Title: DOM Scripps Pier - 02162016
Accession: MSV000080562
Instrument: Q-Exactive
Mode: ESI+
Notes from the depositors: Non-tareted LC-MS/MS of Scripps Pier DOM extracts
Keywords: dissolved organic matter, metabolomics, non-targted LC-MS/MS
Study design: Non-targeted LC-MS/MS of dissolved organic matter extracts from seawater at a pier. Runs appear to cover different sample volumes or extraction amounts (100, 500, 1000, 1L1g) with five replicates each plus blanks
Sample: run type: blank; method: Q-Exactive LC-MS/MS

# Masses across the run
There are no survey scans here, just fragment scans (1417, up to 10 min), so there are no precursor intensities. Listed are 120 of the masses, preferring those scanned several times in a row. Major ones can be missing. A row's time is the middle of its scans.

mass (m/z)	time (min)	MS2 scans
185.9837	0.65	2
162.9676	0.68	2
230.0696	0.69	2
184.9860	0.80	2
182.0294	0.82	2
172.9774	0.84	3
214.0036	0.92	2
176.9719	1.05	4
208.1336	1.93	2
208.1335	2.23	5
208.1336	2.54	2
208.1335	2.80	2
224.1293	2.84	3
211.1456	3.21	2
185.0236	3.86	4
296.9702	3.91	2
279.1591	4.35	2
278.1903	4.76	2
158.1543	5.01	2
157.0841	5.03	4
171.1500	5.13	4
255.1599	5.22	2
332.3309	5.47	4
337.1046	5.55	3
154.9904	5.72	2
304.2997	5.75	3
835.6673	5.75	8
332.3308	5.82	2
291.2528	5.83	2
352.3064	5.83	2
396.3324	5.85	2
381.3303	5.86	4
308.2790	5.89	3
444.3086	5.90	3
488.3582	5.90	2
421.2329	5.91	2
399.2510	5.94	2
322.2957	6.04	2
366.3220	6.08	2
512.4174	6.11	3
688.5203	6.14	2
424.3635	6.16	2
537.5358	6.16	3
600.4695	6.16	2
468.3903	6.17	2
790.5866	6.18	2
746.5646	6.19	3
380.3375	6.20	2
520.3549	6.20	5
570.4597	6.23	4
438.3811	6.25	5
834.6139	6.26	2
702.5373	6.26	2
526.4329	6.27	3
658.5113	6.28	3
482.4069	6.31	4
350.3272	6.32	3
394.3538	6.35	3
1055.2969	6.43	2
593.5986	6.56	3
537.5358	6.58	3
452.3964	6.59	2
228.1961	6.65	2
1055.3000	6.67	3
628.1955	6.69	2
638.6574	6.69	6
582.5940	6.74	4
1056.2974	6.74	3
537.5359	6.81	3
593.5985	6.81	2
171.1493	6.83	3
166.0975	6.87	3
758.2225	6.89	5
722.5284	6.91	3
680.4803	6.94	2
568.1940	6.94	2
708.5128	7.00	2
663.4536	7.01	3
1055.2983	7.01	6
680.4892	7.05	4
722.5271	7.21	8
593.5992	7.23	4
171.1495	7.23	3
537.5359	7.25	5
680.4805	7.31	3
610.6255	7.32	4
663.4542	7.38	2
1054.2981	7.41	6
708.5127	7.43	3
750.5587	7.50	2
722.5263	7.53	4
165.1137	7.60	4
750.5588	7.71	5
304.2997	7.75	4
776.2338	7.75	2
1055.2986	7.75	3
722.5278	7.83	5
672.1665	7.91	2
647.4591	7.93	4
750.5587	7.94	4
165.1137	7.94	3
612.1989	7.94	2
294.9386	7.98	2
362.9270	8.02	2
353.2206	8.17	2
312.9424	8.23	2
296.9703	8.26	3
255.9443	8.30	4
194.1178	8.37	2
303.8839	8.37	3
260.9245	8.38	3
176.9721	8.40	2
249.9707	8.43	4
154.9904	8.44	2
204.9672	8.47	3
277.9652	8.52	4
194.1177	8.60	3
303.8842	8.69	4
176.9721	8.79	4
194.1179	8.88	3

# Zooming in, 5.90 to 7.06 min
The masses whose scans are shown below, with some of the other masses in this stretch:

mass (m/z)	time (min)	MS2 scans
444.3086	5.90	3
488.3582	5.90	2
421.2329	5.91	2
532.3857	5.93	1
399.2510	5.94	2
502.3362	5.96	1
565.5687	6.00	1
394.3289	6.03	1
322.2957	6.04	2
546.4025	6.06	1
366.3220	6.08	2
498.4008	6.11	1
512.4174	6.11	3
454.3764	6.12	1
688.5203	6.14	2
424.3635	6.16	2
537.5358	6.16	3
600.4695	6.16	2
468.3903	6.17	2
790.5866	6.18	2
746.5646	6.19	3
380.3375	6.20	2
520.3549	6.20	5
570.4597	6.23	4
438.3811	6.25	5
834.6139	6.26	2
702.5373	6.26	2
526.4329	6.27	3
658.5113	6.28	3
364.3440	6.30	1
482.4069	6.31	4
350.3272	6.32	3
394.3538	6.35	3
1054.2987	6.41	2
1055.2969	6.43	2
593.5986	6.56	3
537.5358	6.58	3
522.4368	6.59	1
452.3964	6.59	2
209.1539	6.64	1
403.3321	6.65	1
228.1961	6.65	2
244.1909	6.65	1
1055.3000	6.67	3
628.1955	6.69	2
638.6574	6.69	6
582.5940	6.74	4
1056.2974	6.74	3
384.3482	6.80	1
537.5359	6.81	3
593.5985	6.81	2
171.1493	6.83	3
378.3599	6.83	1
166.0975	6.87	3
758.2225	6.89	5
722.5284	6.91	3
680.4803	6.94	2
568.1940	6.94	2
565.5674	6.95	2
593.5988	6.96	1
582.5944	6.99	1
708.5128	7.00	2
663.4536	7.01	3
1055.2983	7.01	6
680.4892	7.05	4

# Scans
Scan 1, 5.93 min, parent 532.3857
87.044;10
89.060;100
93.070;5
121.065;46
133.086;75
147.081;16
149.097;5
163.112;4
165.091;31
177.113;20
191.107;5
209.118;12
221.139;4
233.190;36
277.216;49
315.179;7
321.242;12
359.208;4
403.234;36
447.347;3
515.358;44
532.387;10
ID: [M+NH4]+ of C28H50O8, probably CC(C)(C)CC(C)(C)c1ccc(OCCOCCOCCOCCOCCOCCOCCO)cc1. (p = 0.78).
Assigned peaks: m/z 532.387 precursor; m/z 515.358 C28H51O8+; m/z 403.234 C20H35O8+ (*c1ccc(OCCOCCOCCOCCOCCOCCOCCO)cc1); m/z 315.179 C16H27O6+; m/z 277.216 C18H29O2+ (*CCOCCOc1ccc(C(C)(C)CC(C)(C)C)cc1); m/z 233.190 C16H25O+ (*CCOc1ccc(C(C)(C)CC(C)(C)C)cc1); m/z 209.118 C12H17O3+; m/z 191.107 C12H15O2+; m/z 165.091 C10H13O2+; m/z 149.097 C10H13O+; m/z 147.081 C10H11O+; m/z 121.065 C8H9O+; m/z 93.070 C7H9+; m/z 87.044 C4H7O2+
Possible structures for C28H50O8 [M+NH4]+ (probability): CC(C)(C)CC(C)(C)c1ccc(OCCOCCOCCOCCOCCOCCOCCO)cc1 (78%); not listed (22%)

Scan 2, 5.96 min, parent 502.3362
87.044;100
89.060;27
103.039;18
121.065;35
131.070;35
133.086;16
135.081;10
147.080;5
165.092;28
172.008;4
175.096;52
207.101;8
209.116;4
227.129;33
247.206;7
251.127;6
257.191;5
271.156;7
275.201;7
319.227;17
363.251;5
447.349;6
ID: Best ion formula, uncertain: C22H44N7O6+. This spectrum alone may not be enough to confirm it. (p = 0.62).
Assigned peaks: m/z 363.251 C17H35N2O6+; m/z 247.206 C17H27O+; m/z 207.101 C12H15O3+; m/z 175.096 C8H15O4+; m/z 165.092 C10H13O2+; m/z 147.080 C10H11O+; m/z 135.081 C9H11O+; m/z 131.070 C6H11O3+; m/z 121.065 C8H9O+; m/z 103.039 C4H7O3+; m/z 87.044 C4H7O2+

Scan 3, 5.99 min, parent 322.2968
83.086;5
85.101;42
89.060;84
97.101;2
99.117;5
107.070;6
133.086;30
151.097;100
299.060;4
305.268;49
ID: [M+NH4]+ of C17H36O4; a weak lead is 2-[2-(2-undecoxyethoxy)ethoxy]ethanol, CCCCCCCCCCCOCCOCCOCCO or something close to it. (p = 0.69). Class: Organooxygen compounds.
Assigned peaks: m/z 305.268 C17H37O4+; m/z 151.097 C6H15O4+; m/z 107.070 C4H11O3+; m/z 99.117 C7H15+; m/z 85.101 C6H13+; m/z 83.086 C6H11+

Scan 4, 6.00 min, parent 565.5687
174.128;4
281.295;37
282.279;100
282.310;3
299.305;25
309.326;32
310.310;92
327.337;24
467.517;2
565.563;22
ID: Likely N-[2-(hexadecanoylamino)ethyl]octadecanamide, CCCCCCCCCCCCCCCCCC(=O)NCCNC(=O)CCCCCCCCCCCCCCC or a close isomer (C36H72N2O2, [M+H]+). (p = 0.73). Class: Fatty Acyls.
Assigned peaks: m/z 565.563 precursor; m/z 327.337 C20H43N2O+; m/z 310.310 C20H40NO+; m/z 309.326 C20H41N2+; m/z 299.305 C18H39N2O+; m/z 282.279 C18H36NO+; m/z 281.295 C18H37N2+

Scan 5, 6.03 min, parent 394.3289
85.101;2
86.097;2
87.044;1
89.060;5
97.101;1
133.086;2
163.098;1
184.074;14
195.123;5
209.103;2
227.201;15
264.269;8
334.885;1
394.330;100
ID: No confident match or formula.

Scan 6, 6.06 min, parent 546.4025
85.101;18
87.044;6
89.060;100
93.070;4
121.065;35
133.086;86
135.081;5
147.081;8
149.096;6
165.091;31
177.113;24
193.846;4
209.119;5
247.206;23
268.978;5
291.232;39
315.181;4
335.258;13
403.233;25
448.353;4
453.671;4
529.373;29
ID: [M+NH4]+ of C29H52O8; a weak lead is CCCCCCCCCc1ccc(OCCOCCOCCOCCOCCOCCOCCO)cc1 or something close to it. (p = 0.52). Class: Benzene and substituted derivatives.
Assigned peaks: m/z 529.373 C29H53O8+; m/z 403.233 C20H35O8+; m/z 291.232 C19H31O2+; m/z 247.206 C17H27O+; m/z 209.119 C12H17O3+; m/z 165.091 C10H13O2+; m/z 149.096 C10H13O+; m/z 147.081 C10H11O+; m/z 135.081 C9H11O+; m/z 121.065 C8H9O+; m/z 87.044 C4H7O2+; m/z 85.101 C6H13+
Possible structures for C29H52O8 [M+NH4]+ (probability): CCCCCCCCCc1ccc(OCCOCCOCCOCCOCCOCCOCCO)cc1 (22%); CCCCCCC(C)(C)c1ccc(OCCOCCOCCOCCOCCOCCOCCO)cc1 (18%); not listed (60%)

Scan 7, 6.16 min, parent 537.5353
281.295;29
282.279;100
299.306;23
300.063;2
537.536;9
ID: Likely N-[2-(hexadecanoylamino)ethyl]hexadecanamide, CCCCCCCCCCCCCCCC(=O)NCCNC(=O)CCCCCCCCCCCCCCC or a close isomer (C34H68N2O2, [M+H]+). (p = 0.73).
Assigned peaks: m/z 537.536 precursor; m/z 299.306 C18H39N2O+; m/z 282.279 C18H36NO+; m/z 281.295 C18H37N2+

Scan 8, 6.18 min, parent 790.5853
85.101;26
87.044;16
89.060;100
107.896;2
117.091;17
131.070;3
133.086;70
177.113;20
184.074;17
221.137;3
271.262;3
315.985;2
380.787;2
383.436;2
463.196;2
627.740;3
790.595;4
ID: C39H84NO14+; most likely C39H80O14 as [M+NH4]+. No structure assigned. A better scan would help confirm this. (p = 0.77).
Assigned peaks: m/z 790.595 precursor; m/z 177.113 C8H17O4+; m/z 133.086 C6H13O3+; m/z 117.091 C6H13O2+; m/z 89.060 C4H9O2+; m/z 87.044 C4H7O2+; m/z 85.101 C6H13+
Possible structures for C39H80O14 [M+NH4]+ (probability): CCCCCCCCCCCCCOCCOCCOCCOCCOCCOCCOCCOCCOCCOCCOCCOCCOCCO (32%); CC(C)CCCCCCCCCCOCCOCCOCCOCCOCCOCCOCCOCCOCCOCCOCCOCCOCCO (4%); not listed (64%)

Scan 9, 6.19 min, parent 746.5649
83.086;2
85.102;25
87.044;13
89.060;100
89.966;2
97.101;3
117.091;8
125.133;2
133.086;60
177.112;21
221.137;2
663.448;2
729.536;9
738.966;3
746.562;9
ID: [M+NH4]+ of C37H76O13; a weak lead is CCCCCCCCCCCCCOCCOCCOCCOCCOCCOCCOCCOCCOCCOCCOCCOCCO or something close to it. (p = 0.50).
Assigned peaks: m/z 746.562 precursor; m/z 729.536 C37H77O13+; m/z 177.112 C8H17O4+; m/z 133.086 C6H13O3+; m/z 117.091 C6H13O2+; m/z 89.060 C4H9O2+; m/z 87.044 C4H7O2+; m/z 85.102 C6H13+
Possible structures for C37H76O13 [M+NH4]+ (probability): CCCCCCCCCCCCCOCCOCCOCCOCCOCCOCCOCCOCCOCCOCCOCCOCCO (37%); CC(C)CCCCCCCCCCOCCOCCOCCOCCOCCOCCOCCOCCOCCOCCOCCOCCO (4%); not listed (59%)

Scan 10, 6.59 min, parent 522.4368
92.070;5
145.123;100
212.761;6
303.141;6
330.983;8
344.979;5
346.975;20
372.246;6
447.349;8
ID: The ion is C28H60NO7+. Another ion of the same compound would help confirm this. (p = 0.95).
Assigned peaks: m/z 145.123 C8H17O2+; m/z 92.070 C3H10NO2+

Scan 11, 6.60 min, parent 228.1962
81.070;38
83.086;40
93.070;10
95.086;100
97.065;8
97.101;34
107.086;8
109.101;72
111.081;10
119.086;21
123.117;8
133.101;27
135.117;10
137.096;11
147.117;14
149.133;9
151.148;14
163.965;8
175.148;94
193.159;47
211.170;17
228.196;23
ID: The ion is C13H26NO2+. (p = 1.00). Class: Fatty Acyls.
Assigned peaks: m/z 228.196 precursor; m/z 211.170 C13H23O2+; m/z 193.159 C13H21O+; m/z 175.148 C13H19+; m/z 151.148 C11H19+; m/z 149.133 C11H17+; m/z 147.117 C11H15+; m/z 135.117 C10H15+; m/z 133.101 C10H13+; m/z 123.117 C9H15+; m/z 119.086 C9H11+; m/z 111.081 C7H11O+; m/z 109.101 C8H13+; m/z 107.086 C8H11+; m/z 97.101 C7H13+; m/z 97.065 C6H9O+; m/z 95.086 C7H11+; m/z 93.070 C7H9+; m/z 83.086 C6H11+; m/z 81.070 C6H9+

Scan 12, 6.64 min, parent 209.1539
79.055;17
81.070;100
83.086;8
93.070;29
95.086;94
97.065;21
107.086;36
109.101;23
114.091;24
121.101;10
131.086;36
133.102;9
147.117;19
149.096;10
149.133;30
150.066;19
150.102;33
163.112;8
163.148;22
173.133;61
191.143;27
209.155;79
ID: The ion is C13H21O2+. (p = 1.00).
Assigned peaks: m/z 209.155 precursor; m/z 191.143 C13H19O+; m/z 173.133 C13H17+; m/z 163.148 C12H19+; m/z 163.112 C11H15O+; m/z 149.133 C11H17+; m/z 149.096 C10H13O+; m/z 147.117 C11H15+; m/z 133.102 C10H13+; m/z 131.086 C10H11+; m/z 121.101 C9H13+; m/z 109.101 C8H13+; m/z 107.086 C8H11+; m/z 97.065 C6H9O+; m/z 95.086 C7H11+; m/z 93.070 C7H9+; m/z 83.086 C6H11+; m/z 81.070 C6H9+; m/z 79.055 C6H7+

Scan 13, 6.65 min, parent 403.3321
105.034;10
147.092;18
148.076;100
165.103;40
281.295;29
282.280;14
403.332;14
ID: C25H43N2O2+; most likely C25H42N2O2 as [M+H]+. No structure assigned. (p = 0.99). Class: Benzene and substituted derivatives.
Assigned peaks: m/z 403.332 precursor; m/z 282.280 C18H36NO+; m/z 281.295 C18H37N2+; m/z 165.103 C9H13N2O+; m/z 148.076 C9H10NO+; m/z 147.092 C9H11N2+; m/z 105.034 C7H5O+

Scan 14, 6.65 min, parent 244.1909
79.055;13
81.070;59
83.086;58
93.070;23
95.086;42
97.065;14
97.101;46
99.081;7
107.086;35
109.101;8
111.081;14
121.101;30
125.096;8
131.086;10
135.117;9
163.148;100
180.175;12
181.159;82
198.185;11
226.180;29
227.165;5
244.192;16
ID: The ion is C13H26NO3+. (p = 1.00).
Assigned peaks: m/z 244.192 precursor; m/z 227.165 C13H23O3+; m/z 226.180 C13H24NO2+; m/z 198.185 C12H24NO+; m/z 181.159 C12H21O+; m/z 180.175 C12H22N+; m/z 163.148 C12H19+; m/z 135.117 C10H15+; m/z 131.086 C10H11+; m/z 125.096 C8H13O+; m/z 121.101 C9H13+; m/z 111.081 C7H11O+; m/z 109.101 C8H13+; m/z 107.086 C8H11+; m/z 99.081 C6H11O+; m/z 97.101 C7H13+; m/z 97.065 C6H9O+; m/z 95.086 C7H11+; m/z 93.070 C7H9+; m/z 83.086 C6H11+; m/z 81.070 C6H9+; m/z 79.055 C6H7+

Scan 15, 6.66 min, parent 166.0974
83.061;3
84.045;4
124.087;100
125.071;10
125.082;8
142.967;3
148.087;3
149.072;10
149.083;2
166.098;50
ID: C8H12N3O+; most likely C8H11N3O as [M+H]+. No structure assigned. (p = 0.87).
Assigned peaks: m/z 166.098 precursor; m/z 149.072 C8H9N2O+; m/z 125.071 C6H9N2O+; m/z 124.087 C6H10N3+; m/z 84.045 C4H6NO+
Possible structures for C8H11N3O [M+H]+ (probability): N-(2,5-dimethylpyrimidin-4-yl)acetamide, CC(=O)Nc1nc(C)ncc1C (in silico) (9%); CC(=O)Nc1cnc(C)nc1C (in silico) (4%); CC(=O)Nc1nc(C)cnc1C (in silico) (4%); not listed (83%)

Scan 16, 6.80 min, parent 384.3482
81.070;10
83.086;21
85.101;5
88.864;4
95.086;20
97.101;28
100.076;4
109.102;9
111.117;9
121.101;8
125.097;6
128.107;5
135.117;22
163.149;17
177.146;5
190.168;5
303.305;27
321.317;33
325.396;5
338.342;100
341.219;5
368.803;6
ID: C23H46NO3+; most likely C23H45NO3 as [M+H]+. No structure assigned. (p = 0.94).
Assigned peaks: m/z 338.342 C22H44NO+; m/z 321.317 C22H41O+; m/z 303.305 C22H39+; m/z 163.149 C12H19+; m/z 135.117 C10H15+; m/z 128.107 C7H14NO+; m/z 125.097 C8H13O+; m/z 121.101 C9H13+; m/z 111.117 C8H15+; m/z 109.102 C8H13+; m/z 100.076 C5H10NO+; m/z 97.101 C7H13+; m/z 95.086 C7H11+; m/z 85.101 C6H13+; m/z 83.086 C6H11+; m/z 81.070 C6H9+
Possible structures for C23H45NO3 [M+H]+ (probability): 23-amino-23-oxotricosanoic acid, NC(=O)CCCCCCCCCCCCCCCCCCCCCC(=O)O (14%); not listed (86%)

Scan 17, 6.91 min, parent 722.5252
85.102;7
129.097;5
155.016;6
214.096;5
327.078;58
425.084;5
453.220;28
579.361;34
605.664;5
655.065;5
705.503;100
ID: Best ion formula, uncertain: C45H73NO4P+. (p = 0.51).
Assigned peaks: m/z 705.503 C45H70O4P+; m/z 579.361 C36H52O4P+; m/z 453.220 C27H34O4P+; m/z 85.102 C6H13+
Possible structures for C45H69O4P [M+NH4]+ (probability): tris(4-nonylphenyl) phosphate, CCCCCCCCCc1ccc(OP(=O)(Oc2ccc(CCCCCCCCC)cc2)Oc2ccc(CCCCCCCCC)cc2)cc1 (20%); tris(2-nonylphenyl) phosphate, CCCCCCCCCc1ccccc1OP(=O)(Oc1ccccc1CCCCCCCCC)Oc1ccccc1CCCCCCCCC (5%); (3-nonylphenyl) bis(4-nonylphenyl) phosphate, CCCCCCCCCc1ccc(OP(=O)(Oc2ccc(CCCCCCCCC)cc2)Oc2cccc(CCCCCCCCC)c2)cc1 (3%); CC(C)CCCCCCc1ccc(OP(=O)(Oc2ccc(CCCCCCC(C)C)cc2)Oc2ccc(CCCCCCC(C)C)cc2)cc1 (in silico) (3%); not listed (69%)

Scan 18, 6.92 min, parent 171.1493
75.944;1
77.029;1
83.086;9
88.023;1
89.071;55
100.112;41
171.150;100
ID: C9H19N2O+; most likely C9H18N2O as [M+H]+. No structure assigned. (p = 0.98).
Assigned peaks: m/z 171.150 precursor; m/z 100.112 C6H14N+; m/z 89.071 C3H9N2O+; m/z 83.086 C6H11+
Possible structures for C9H18N2O [M+H]+ (probability): 1-Cyclohexyl-3-ethylurea, CCNC(=O)NC1CCCCC1 (24%); 2-amino-N-cyclohexylpropanamide, CC(N)C(=O)NC1CCCCC1 (7%); not listed (69%)

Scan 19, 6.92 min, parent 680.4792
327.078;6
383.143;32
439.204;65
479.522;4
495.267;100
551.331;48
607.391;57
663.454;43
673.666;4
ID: [M+NH4]+ of C42H63O4P, probably Tris(2,4-di-tert-butylphenyl)phosphate, CC(C)(C)c1ccc(OP(=O)(Oc2ccc(C(C)(C)C)cc2C(C)(C)C)Oc2ccc(C(C)(C)C)cc2C(C)(C)C)c(C(C)(C)C)c1. (p = 0.84). Class: Organic phosphoric acids and derivatives.
Assigned peaks: m/z 663.454 C42H64O4P+; m/z 607.391 C38H56O4P+; m/z 551.331 C34H48O4P+; m/z 495.267 C30H40O4P+; m/z 439.204 C26H32O4P+; m/z 383.143 C22H24O4P+
Possible structures for C42H63O4P [M+NH4]+ (probability): Tris(2,4-di-tert-butylphenyl)phosphate, CC(C)(C)c1ccc(OP(=O)(Oc2ccc(C(C)(C)C)cc2C(C)(C)C)Oc2ccc(C(C)(C)C)cc2C(C)(C)C)c(C(C)(C)C)c1 (84%); not listed (16%)

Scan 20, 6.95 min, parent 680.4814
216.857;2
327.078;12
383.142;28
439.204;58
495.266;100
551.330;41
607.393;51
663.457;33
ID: [M+NH4]+ of C42H63O4P, probably Tris(2,4-di-tert-butylphenyl)phosphate, CC(C)(C)c1ccc(OP(=O)(Oc2ccc(C(C)(C)C)cc2C(C)(C)C)Oc2ccc(C(C)(C)C)cc2C(C)(C)C)c(C(C)(C)C)c1. (p = 0.84). Class: Organic phosphoric acids and derivatives.
Assigned peaks: m/z 663.457 C42H64O4P+; m/z 607.393 C38H56O4P+; m/z 551.330 C34H48O4P+; m/z 495.266 C30H40O4P+; m/z 439.204 C26H32O4P+; m/z 383.142 C22H24O4P+
Possible structures for C42H63O4P [M+NH4]+ (probability): Tris(2,4-di-tert-butylphenyl)phosphate, CC(C)(C)c1ccc(OP(=O)(Oc2ccc(C(C)(C)C)cc2C(C)(C)C)Oc2ccc(C(C)(C)C)cc2C(C)(C)C)c(C(C)(C)C)c1 (84%); not listed (16%)

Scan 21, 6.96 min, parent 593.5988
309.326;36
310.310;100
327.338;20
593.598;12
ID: Likely CCCCCCCCCCCCCCCCCC(=O)NCCNC(=O)CCCCCCCCCCCCCCCCC or a close isomer (C38H76N2O2, [M+H]+). (p = 0.75). Class: Fatty Acyls.
Assigned peaks: m/z 593.598 precursor; m/z 327.338 C20H43N2O+; m/z 310.310 C20H40NO+; m/z 309.326 C20H41N2+

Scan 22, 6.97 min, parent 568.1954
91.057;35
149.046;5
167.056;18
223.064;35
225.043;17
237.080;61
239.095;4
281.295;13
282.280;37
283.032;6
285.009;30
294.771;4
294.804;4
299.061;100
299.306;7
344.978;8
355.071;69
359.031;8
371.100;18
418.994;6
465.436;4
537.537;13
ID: Likely siloxane background ion. (p = 0.95)

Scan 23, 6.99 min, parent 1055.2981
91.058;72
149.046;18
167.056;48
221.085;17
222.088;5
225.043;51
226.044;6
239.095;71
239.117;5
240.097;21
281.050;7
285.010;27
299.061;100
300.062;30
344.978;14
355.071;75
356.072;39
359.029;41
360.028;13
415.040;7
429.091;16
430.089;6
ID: Likely siloxane background ion. (p = 0.95)

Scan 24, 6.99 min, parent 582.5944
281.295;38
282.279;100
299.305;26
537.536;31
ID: [M+NH4]+ of C36H72N2O2; a weak lead is N-[2-(hexadecanoylamino)ethyl]octadecanamide, CCCCCCCCCCCCCCCCCC(=O)NCCNC(=O)CCCCCCCCCCCCCCC or something close to it. (p = 0.65).
Assigned peaks: m/z 537.536 C34H69N2O2+; m/z 299.305 C18H39N2O+; m/z 282.279 C18H36NO+; m/z 281.295 C18H37N2+

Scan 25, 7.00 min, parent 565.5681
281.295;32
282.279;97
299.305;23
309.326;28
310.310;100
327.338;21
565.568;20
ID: Likely N-[2-(hexadecanoylamino)ethyl]octadecanamide, CCCCCCCCCCCCCCCCCC(=O)NCCNC(=O)CCCCCCCCCCCCCCC or a close isomer (C36H72N2O2, [M+H]+). (p = 0.73). Class: Fatty Acyls.
Assigned peaks: m/z 565.568 precursor; m/z 327.338 C20H43N2O+; m/z 310.310 C20H40NO+; m/z 309.326 C20H41N2+; m/z 299.305 C18H39N2O+; m/z 282.279 C18H36NO+; m/z 281.295 C18H37N2+

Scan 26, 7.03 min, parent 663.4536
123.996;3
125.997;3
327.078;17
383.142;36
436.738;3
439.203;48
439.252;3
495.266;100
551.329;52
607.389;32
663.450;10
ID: Elutes with scan 19, and the two masses fit one molecule, C42H63O4P, as [M+NH4]+ there and [M+H]+ here. Neutral formula C42H63O4P ([M+H]+); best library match Tris(2,4-di-tert-butylphenyl)phosphate, SMILES c1(C(C)(C)C)ccc(OP(=O)(Oc2ccc(C(C)(C)C)cc2C(C)(C)C)Oc2ccc(C(C)(C)C)cc2C(C)(C)C)c(C(C)(C)C)c1.
Assigned peaks: m/z 663.450 precursor; m/z 607.389 C38H56O4P+; m/z 551.329 C34H48O4P+; m/z 495.266 C30H40O4P+; m/z 439.203 C26H32O4P+; m/z 383.142 C22H24O4P+

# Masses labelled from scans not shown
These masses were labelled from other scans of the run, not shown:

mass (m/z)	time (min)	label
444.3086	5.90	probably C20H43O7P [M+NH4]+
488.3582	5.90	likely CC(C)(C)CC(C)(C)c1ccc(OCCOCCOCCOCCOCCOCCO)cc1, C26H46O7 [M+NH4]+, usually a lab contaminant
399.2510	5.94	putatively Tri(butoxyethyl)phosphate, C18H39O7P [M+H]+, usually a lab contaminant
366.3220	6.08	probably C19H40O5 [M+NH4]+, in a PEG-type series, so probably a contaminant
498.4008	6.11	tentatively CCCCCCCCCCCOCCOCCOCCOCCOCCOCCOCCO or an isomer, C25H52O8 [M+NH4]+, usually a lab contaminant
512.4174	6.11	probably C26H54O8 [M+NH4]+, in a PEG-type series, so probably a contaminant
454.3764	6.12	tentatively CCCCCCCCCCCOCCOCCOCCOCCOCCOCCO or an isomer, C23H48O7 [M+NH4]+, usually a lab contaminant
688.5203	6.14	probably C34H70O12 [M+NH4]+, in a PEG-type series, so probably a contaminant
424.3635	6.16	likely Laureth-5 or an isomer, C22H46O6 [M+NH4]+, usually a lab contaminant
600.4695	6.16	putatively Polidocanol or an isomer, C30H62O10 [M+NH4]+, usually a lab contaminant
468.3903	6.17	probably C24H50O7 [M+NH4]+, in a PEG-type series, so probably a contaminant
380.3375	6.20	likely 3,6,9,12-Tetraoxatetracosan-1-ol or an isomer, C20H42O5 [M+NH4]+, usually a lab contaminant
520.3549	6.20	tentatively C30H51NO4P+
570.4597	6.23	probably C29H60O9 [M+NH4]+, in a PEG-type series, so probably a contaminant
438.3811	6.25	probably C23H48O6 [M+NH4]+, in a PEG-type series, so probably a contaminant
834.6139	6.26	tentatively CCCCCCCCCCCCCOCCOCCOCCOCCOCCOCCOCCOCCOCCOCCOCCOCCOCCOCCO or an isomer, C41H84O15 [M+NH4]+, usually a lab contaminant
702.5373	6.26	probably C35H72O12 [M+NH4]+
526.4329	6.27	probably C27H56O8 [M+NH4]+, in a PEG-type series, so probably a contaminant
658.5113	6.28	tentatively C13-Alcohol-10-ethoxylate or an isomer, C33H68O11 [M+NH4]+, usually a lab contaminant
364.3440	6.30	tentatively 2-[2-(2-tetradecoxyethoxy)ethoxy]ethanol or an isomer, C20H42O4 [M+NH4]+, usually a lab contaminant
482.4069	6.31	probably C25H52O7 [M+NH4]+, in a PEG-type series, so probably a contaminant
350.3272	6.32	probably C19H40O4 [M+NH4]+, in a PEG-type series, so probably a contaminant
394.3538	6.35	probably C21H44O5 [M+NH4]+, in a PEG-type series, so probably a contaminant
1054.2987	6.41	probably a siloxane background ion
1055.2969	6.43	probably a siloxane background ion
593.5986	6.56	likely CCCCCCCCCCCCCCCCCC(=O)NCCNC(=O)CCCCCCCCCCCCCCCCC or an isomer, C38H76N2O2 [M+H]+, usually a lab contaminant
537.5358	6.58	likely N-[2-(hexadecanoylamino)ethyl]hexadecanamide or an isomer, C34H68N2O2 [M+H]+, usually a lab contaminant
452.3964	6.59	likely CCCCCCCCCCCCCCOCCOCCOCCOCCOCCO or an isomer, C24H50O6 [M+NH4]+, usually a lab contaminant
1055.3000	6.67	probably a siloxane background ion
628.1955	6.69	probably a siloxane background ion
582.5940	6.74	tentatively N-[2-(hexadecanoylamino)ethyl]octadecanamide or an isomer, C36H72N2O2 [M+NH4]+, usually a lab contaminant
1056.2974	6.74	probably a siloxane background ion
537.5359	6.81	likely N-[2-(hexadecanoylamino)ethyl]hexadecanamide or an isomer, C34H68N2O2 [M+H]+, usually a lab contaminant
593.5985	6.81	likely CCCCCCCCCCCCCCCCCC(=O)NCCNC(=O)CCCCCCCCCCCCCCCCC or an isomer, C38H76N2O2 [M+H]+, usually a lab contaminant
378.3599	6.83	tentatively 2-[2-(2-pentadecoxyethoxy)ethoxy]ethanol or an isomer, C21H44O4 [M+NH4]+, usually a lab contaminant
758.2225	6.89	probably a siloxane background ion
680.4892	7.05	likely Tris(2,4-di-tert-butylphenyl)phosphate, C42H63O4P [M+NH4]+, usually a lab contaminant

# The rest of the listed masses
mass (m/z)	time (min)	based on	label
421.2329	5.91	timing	probably [M+Na]+ of the molecule that gives 399.2510 (putatively Tri(butoxyethyl)phosphate), usually a lab contaminant
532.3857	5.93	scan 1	likely CC(C)(C)CC(C)(C)c1ccc(OCCOCCOCCOCCOCCOCCOCCO)cc1, C28H50O8 [M+NH4]+, usually a lab contaminant
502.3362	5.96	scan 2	tentatively C22H44N7O6+
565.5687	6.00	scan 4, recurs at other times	likely N-[2-(hexadecanoylamino)ethyl]octadecanamide or an isomer, C36H72N2O2 [M+H]+, usually a lab contaminant (perhaps background, or a peak's tail)
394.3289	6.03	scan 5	no label
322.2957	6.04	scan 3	tentatively 2-[2-(2-undecoxyethoxy)ethoxy]ethanol or an isomer, C17H36O4 [M+NH4]+, usually a lab contaminant
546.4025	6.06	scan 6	tentatively CCCCCCCCCc1ccc(OCCOCCOCCOCCOCCOCCOCCO)cc1 or an isomer, C29H52O8 [M+NH4]+, usually a lab contaminant
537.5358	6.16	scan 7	likely N-[2-(hexadecanoylamino)ethyl]hexadecanamide or an isomer, C34H68N2O2 [M+H]+, usually a lab contaminant
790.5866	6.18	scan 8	probably C39H80O14 [M+NH4]+
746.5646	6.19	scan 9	tentatively CCCCCCCCCCCCCOCCOCCOCCOCCOCCOCCOCCOCCOCCOCCOCCOCCO or an isomer, C37H76O13 [M+NH4]+, usually a lab contaminant
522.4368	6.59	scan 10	probably C28H60NO7+
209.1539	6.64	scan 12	C13H21O2+
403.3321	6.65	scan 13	probably C25H42N2O2 [M+H]+
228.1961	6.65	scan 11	C13H26NO2+
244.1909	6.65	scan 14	C13H26NO3+
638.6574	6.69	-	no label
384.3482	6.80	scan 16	probably C23H45NO3 [M+H]+
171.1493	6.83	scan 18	probably C9H18N2O [M+H]+
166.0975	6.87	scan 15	probably C8H11N3O [M+H]+
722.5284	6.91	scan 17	tentatively C45H73NO4P+
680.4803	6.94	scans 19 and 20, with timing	probably [M+NH4]+ of the molecule that gives 663.4536 (putatively Tris(2,4-di-tert-butylphenyl)phosphate), usually a lab contaminant
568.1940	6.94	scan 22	probably a siloxane background ion
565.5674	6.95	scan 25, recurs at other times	likely N-[2-(hexadecanoylamino)ethyl]octadecanamide or an isomer, C36H72N2O2 [M+H]+, usually a lab contaminant (perhaps background, or a peak's tail)
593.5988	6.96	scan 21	likely CCCCCCCCCCCCCCCCCC(=O)NCCNC(=O)CCCCCCCCCCCCCCCCC or an isomer, C38H76N2O2 [M+H]+, usually a lab contaminant
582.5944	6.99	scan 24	tentatively N-[2-(hexadecanoylamino)ethyl]octadecanamide or an isomer, C36H72N2O2 [M+NH4]+, usually a lab contaminant
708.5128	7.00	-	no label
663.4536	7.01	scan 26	putatively Tris(2,4-di-tert-butylphenyl)phosphate, C42H63O4P [M+H]+, usually a lab contaminant
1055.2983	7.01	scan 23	probably a siloxane background ion

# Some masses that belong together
- At 5.94 min, 2 masses probably come from one molecule, putatively Tri(butoxyethyl)phosphate (C18H39O7P), usually a lab contaminant: 399.2510 [M+H]+ and 421.2329 [M+Na]+.
- At 7.01 min, 2 masses probably come from one molecule, putatively Tris(2,4-di-tert-butylphenyl)phosphate (C42H63O4P), usually a lab contaminant: 663.4536 [M+H]+ and 680.4803 [M+NH4]+.